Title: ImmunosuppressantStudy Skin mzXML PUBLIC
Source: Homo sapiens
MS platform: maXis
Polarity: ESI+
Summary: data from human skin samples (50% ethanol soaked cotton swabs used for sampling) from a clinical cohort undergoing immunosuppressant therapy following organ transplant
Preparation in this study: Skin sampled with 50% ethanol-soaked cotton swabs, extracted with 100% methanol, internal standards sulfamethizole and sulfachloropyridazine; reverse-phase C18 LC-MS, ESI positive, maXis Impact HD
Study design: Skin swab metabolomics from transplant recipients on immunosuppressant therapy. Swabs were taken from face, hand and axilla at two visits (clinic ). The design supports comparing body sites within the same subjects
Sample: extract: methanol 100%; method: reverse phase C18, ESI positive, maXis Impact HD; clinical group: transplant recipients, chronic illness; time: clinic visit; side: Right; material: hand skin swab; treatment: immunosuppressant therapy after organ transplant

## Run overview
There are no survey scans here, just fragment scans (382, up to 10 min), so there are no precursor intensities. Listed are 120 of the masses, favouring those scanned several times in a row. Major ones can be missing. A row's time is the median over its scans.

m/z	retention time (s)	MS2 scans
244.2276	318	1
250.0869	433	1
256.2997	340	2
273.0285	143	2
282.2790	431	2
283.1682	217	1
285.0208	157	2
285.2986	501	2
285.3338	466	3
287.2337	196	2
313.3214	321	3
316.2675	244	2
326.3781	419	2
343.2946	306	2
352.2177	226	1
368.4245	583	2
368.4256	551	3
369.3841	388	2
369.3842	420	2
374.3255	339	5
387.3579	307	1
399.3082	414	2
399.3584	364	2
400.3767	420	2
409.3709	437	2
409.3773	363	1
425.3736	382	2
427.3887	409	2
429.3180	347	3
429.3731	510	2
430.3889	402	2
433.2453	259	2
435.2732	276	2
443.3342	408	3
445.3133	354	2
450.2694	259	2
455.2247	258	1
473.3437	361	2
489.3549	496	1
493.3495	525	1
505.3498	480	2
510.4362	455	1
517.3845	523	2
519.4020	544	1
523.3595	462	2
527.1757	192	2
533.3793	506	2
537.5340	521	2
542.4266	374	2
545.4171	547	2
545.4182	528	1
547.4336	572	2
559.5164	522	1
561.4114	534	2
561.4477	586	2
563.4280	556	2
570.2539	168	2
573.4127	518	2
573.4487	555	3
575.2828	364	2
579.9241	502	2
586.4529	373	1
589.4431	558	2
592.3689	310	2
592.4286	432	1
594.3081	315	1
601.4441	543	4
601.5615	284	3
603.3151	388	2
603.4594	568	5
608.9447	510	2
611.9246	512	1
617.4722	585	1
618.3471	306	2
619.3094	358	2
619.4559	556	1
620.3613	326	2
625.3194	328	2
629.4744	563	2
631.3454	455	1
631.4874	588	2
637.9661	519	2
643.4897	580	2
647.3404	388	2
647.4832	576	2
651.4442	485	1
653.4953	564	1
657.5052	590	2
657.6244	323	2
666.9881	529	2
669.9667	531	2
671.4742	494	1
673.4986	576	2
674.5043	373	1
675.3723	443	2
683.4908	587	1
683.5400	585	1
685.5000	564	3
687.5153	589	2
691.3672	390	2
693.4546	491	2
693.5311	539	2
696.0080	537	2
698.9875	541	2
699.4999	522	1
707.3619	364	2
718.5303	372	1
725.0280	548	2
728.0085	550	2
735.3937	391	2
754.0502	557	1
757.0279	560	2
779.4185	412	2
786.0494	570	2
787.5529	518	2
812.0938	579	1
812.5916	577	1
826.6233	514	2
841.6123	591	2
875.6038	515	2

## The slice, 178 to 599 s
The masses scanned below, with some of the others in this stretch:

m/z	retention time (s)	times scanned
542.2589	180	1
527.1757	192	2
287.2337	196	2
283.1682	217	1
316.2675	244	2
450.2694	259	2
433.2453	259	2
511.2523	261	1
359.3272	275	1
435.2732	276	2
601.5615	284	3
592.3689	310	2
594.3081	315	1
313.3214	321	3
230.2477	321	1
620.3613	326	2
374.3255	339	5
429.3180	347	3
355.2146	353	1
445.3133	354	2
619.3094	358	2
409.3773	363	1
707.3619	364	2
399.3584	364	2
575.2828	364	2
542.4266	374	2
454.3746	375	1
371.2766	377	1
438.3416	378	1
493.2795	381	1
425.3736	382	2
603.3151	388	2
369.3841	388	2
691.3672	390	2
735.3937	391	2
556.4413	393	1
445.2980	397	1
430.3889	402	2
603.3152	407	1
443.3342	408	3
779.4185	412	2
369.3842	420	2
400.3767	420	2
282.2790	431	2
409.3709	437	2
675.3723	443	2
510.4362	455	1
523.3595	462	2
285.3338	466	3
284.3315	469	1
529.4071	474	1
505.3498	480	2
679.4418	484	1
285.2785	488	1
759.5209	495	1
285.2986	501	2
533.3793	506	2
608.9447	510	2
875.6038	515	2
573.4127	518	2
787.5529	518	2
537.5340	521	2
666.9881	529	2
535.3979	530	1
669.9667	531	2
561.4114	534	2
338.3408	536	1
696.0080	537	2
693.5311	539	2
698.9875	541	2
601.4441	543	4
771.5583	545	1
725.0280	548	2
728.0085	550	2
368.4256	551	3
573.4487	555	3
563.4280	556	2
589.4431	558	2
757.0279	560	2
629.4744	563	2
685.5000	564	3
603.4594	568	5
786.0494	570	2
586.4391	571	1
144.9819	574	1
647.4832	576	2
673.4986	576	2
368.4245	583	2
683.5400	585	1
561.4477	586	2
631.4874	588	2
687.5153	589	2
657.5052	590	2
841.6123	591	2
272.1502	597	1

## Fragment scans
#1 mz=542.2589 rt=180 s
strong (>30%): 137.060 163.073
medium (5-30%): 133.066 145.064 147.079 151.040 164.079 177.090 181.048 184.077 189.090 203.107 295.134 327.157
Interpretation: C26H40NO11+; most likely C26H36O11 as [M+NH4]+. No structure assigned.
Annotated peaks:
  m/z 295.134 C19H19O3+
  m/z 203.107 C13H15O2+
  m/z 177.090 C11H13O2+
  m/z 145.064 C10H9O+
  m/z 137.060 C8H9O2+
  m/z 133.066 C9H9O+
Structure candidates for C26H36O11 [M+NH4]+, most likely first:
  22% Secoisolariciresinol monoglucoside, COc1cc(CC(CO)C(COC2OC(CO)C(O)C(O)C2O)Cc2ccc(O)c(OC)c2)ccc1O
  5% COc1cc(CC(CO)C(CO)Cc2ccc(OC3OC(CO)C(O)C(O)C3O)c(OC)c2)ccc1O
  3% COc1cc(CCC(OC2OC(CO)C(O)C(O)C2O)C(O)CCCc2ccc(O)c(O)c2)ccc1O
  70% something else

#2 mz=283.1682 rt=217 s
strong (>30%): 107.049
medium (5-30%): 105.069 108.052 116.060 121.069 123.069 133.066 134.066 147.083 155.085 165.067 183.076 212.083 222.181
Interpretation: Best ion formula, uncertain: C19H23O2+.
Annotated peaks:
  m/z 155.085 C12H11+
  m/z 133.066 C9H9O+
  m/z 107.049 C7H7O+
  m/z 105.069 C8H9+

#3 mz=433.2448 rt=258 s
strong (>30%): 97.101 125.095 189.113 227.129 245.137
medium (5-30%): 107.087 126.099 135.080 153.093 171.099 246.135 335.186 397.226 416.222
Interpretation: Probably not a sample metabolite as such: magnesium adduct ion, MgC18H39N3O5S+.

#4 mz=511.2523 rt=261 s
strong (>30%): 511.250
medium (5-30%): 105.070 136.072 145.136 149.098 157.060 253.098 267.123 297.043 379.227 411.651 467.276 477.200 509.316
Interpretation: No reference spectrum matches. No confident formula. Small ions: 157.060 C6H9N2O3+, 105.070 C8H9+.

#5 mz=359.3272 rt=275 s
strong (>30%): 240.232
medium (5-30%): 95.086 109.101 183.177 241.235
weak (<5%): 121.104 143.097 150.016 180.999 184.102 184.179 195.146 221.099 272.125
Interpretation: [M]+ of C20H43N2O3; a weak lead is CCCCCCCCCCCC(=O)NCCC[N+](C)(C)CC(O)CO or something close to it. A better scan would help confirm this.
Annotated peaks:
  m/z 240.232 C15H30NO+
  m/z 109.101 C8H13+
  m/z 95.086 C7H11+

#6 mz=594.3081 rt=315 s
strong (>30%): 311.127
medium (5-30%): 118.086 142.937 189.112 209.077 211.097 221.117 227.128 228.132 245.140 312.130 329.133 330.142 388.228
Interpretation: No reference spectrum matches. No confident formula. Small ions: 118.086 C5H12NO2+.

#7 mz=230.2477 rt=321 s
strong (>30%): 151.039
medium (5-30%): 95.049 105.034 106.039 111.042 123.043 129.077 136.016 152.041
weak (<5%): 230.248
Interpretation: Best ion formula, uncertain: C14H32NO+. Possibly formed in the source. Much of the strong signal is not assigned to this ion.

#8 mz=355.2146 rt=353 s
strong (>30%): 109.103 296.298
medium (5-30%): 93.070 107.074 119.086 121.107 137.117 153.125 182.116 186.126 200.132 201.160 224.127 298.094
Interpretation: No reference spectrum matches. No confident formula. Small ions: 119.086 C9H11+, 93.070 C7H9+.

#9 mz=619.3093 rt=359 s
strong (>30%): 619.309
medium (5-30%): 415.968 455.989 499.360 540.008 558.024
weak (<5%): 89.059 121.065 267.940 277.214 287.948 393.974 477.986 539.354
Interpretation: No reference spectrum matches. No confident formula. Neutral losses: SO3 to 539.354. Small ions: 89.059 C4H9O2+.

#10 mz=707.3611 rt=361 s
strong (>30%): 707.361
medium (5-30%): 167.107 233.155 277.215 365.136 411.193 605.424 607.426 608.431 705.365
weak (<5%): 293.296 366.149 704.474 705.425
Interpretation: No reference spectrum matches. No confident formula.

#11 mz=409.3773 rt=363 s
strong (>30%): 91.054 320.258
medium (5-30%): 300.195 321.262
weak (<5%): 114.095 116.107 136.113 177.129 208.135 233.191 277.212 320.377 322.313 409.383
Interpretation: Best ion formula, uncertain: C25H49N2O2+. A better scan would help confirm this. Much of the strong signal is not assigned to this ion.

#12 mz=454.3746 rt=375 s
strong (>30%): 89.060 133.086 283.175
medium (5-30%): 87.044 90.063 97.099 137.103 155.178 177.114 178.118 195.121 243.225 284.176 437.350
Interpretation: Ion formula C23H52NO7+; adduct and structure open. Class: Organooxygen compounds. A better scan would help confirm this.
Annotated peaks:
  m/z 283.175 C12H27O7+
  m/z 177.114 C11H15NO+•
  m/z 133.086 C6H13O3+
  m/z 89.060 C4H9O2+
  m/z 87.044 C4H7O2+

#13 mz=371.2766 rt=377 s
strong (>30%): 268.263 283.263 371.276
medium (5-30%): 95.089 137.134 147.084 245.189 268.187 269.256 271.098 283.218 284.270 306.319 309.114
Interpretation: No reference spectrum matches. No confident formula. Small ions: 137.134 C10H17+.

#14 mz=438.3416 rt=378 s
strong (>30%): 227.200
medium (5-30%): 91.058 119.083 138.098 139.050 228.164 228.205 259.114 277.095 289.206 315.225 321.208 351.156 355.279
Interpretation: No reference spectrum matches. No confident formula. Small ions: 139.050 C6H7N2O2+.

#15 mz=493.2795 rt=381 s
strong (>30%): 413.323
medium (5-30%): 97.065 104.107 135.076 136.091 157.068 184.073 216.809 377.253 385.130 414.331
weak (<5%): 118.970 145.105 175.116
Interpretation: C22H46NaO8S+; most likely C22H46O8S as [M+Na]+. No structure assigned. A better scan would help confirm this.
Annotated peaks:
  m/z 413.323 C22H46NaO5+ loss of SO3
  m/z 377.253 C19H37O7+
  m/z 175.116 C9H19OS+
  m/z 157.068 C8H13OS+
  m/z 145.105 C8H17S+
  m/z 97.065 C6H9O+
Structure candidates for C22H46O8S [M+Na]+, most likely first:
  36% CCCCCCCCCCCCCCOCCOCCOCCOCCOS(=O)(=O)O
  64% something else

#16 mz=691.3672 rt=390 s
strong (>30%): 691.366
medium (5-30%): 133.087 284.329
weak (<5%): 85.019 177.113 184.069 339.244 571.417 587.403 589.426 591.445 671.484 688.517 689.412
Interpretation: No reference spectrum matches. No confident formula. Small ions: 133.087 C6H13O3+.

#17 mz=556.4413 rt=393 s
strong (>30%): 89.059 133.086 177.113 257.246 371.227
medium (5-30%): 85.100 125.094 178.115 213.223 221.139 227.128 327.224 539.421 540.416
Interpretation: [M+NH4]+ of C28H58O9; a weak lead is Octaethylene glycol monododecyl ether, CCCCCCCCCCCCOCCOCCOCCOCCOCCOCCOCCOCCO or something close to it. Class: Organooxygen compounds.
Annotated peaks:
  m/z 371.227 C16H35O9+
  m/z 227.128 C12H19O4+
  m/z 221.139 C10H21O5+
  m/z 177.113 C8H17O4+
  m/z 133.086 C6H13O3+
  m/z 89.059 C4H9O2+
  m/z 85.100 C6H13+

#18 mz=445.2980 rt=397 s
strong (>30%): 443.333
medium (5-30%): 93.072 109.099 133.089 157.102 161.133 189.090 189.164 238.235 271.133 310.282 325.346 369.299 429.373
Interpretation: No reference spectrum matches. No confident formula. Small ions: 161.133 C12H17+.

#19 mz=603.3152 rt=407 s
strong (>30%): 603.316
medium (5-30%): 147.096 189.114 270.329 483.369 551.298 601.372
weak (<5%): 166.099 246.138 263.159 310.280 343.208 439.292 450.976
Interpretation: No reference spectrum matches. No confident formula.

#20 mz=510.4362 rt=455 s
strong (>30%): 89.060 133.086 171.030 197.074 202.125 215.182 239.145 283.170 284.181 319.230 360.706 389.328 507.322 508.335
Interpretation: Best ion formula, uncertain: C27H60NO7+.

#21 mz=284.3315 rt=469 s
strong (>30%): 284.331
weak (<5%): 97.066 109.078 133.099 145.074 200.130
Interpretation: Best ion formula, uncertain: C19H42N+.

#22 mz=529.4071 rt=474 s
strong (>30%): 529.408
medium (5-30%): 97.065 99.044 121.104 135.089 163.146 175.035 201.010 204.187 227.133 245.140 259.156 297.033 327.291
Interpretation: Best ion formula, uncertain: C28H58NaO7+. Another ion of the same compound would help confirm this.

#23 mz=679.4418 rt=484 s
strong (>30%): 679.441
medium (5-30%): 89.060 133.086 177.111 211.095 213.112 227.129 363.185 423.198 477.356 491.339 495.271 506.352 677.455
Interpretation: Best ion formula, uncertain: C36H64NaO10+. Another ion of the same compound would help confirm this.

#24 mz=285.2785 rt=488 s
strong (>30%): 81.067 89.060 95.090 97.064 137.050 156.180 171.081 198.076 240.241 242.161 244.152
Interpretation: Ion formula C18H37O2+; adduct and structure open.

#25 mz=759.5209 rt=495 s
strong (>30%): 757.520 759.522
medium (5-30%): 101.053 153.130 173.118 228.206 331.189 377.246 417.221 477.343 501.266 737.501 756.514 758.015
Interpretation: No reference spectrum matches. No confident formula. Small ions: 173.118 C9H17O3+.

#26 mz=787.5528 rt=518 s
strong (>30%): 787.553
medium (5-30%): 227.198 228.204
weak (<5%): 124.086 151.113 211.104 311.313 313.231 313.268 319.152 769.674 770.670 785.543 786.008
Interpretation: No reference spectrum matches. No confident formula. Small ions: 124.086 C6H10N3+.

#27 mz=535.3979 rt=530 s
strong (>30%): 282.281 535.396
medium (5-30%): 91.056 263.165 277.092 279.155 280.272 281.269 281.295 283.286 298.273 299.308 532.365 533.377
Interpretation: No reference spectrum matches. No confident formula.

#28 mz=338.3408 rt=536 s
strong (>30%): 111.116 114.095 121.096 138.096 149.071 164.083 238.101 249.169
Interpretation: Best ion formula, uncertain: C22H44NO+. Much of the strong signal is not assigned to this ion.

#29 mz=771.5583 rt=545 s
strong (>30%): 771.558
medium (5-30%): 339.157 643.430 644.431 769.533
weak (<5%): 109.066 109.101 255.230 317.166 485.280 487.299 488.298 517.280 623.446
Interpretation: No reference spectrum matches. No confident formula. Small ions: 109.101 C8H13+, 109.066 C7H9O+.

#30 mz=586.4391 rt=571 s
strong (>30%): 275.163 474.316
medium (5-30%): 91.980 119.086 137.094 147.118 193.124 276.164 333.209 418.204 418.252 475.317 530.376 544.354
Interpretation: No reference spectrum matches. No confident formula. Neutral losses: C4H8 to 530.376. Small ions: 147.118 C11H15+, 119.086 C9H11+.

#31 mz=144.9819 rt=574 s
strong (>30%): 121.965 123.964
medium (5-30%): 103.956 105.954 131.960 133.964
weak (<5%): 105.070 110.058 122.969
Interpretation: Likely inorganic or metal-containing ion.

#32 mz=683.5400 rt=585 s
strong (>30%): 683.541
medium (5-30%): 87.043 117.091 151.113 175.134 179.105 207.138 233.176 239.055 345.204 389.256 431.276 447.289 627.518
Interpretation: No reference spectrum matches. No confident formula. Small ions: 151.113 C10H15O+, 117.091 C6H13O2+.

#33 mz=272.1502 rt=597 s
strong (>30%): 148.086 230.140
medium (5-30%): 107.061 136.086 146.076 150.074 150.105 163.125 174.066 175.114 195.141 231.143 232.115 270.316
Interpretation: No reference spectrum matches. No confident formula. Neutral losses: C2H2O to 230.140. Small ions: 136.086 C7H10N3+.

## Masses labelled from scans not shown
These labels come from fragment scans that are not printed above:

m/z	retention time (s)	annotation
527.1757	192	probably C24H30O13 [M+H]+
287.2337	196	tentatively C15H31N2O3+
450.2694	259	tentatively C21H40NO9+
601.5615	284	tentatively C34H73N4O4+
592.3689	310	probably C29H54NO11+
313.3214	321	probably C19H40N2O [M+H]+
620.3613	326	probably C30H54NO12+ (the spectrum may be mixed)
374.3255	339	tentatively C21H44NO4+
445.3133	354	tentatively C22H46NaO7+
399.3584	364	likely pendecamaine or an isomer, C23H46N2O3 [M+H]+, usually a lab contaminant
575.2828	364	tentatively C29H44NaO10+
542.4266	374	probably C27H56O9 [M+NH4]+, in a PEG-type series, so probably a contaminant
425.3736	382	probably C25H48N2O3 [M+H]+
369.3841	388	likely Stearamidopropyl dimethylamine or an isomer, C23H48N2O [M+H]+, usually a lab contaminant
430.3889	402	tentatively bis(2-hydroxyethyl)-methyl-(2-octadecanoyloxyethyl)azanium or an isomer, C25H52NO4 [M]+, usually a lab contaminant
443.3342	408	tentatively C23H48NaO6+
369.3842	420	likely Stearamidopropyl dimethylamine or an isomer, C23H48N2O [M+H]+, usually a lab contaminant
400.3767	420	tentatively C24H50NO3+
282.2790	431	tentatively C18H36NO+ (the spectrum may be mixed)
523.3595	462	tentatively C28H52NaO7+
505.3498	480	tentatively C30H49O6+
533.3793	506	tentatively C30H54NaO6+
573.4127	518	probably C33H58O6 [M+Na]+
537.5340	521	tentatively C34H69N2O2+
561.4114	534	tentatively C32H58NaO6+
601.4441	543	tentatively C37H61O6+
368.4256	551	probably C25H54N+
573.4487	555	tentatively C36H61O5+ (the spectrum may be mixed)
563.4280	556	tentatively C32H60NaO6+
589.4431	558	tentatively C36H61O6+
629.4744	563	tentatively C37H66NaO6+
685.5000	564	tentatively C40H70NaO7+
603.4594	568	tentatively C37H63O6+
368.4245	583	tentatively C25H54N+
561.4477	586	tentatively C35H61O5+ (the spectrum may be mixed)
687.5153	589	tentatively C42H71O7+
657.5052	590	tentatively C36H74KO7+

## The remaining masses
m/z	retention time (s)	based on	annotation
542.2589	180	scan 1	probably C26H36O11 [M+NH4]+
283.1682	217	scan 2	tentatively C19H23O2+
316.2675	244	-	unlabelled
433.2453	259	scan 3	probably a magnesium adduct ion
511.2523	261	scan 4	unlabelled
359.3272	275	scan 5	tentatively CCCCCCCCCCCC(=O)NCCC[N+](C)(C)CC(O)CO or an isomer, C20H43N2O3 [M]+, usually a lab contaminant
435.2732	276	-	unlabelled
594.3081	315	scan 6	unlabelled
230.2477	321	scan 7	tentatively C14H32NO+ (the spectrum may be mixed)
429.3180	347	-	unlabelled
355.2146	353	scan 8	unlabelled
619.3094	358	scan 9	unlabelled
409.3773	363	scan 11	tentatively C25H49N2O2+ (the spectrum may be mixed)
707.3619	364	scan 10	unlabelled
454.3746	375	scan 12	probably C23H52NO7+, in a PEG-type series, so probably a contaminant
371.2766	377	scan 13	unlabelled
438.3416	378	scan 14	unlabelled
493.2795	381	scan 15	probably C22H46O8S [M+Na]+
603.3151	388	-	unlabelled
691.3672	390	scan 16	unlabelled
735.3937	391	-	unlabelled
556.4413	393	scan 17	tentatively Octaethylene glycol monododecyl ether or an isomer, C28H58O9 [M+NH4]+, usually a lab contaminant
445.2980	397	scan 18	unlabelled
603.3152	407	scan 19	unlabelled
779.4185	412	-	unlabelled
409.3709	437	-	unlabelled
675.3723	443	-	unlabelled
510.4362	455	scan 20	tentatively C27H60NO7+
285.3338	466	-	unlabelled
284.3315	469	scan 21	tentatively C19H42N+
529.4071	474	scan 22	tentatively C28H58NaO7+
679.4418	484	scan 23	tentatively C36H64NaO10+
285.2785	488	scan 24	probably C18H37O2+
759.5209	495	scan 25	unlabelled
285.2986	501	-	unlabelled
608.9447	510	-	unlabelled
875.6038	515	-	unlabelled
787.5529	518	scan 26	unlabelled
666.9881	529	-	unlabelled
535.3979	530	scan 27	unlabelled
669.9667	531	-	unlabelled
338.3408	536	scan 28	tentatively C22H44NO+ (the spectrum may be mixed)
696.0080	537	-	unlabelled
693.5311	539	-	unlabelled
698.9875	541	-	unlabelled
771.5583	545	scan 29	unlabelled
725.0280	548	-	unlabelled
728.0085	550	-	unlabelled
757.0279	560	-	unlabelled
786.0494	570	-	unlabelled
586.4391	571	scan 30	unlabelled
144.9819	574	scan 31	probably an inorganic or metal-containing ion
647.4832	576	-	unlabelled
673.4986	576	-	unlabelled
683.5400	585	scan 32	unlabelled
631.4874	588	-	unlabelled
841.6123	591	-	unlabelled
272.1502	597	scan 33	unlabelled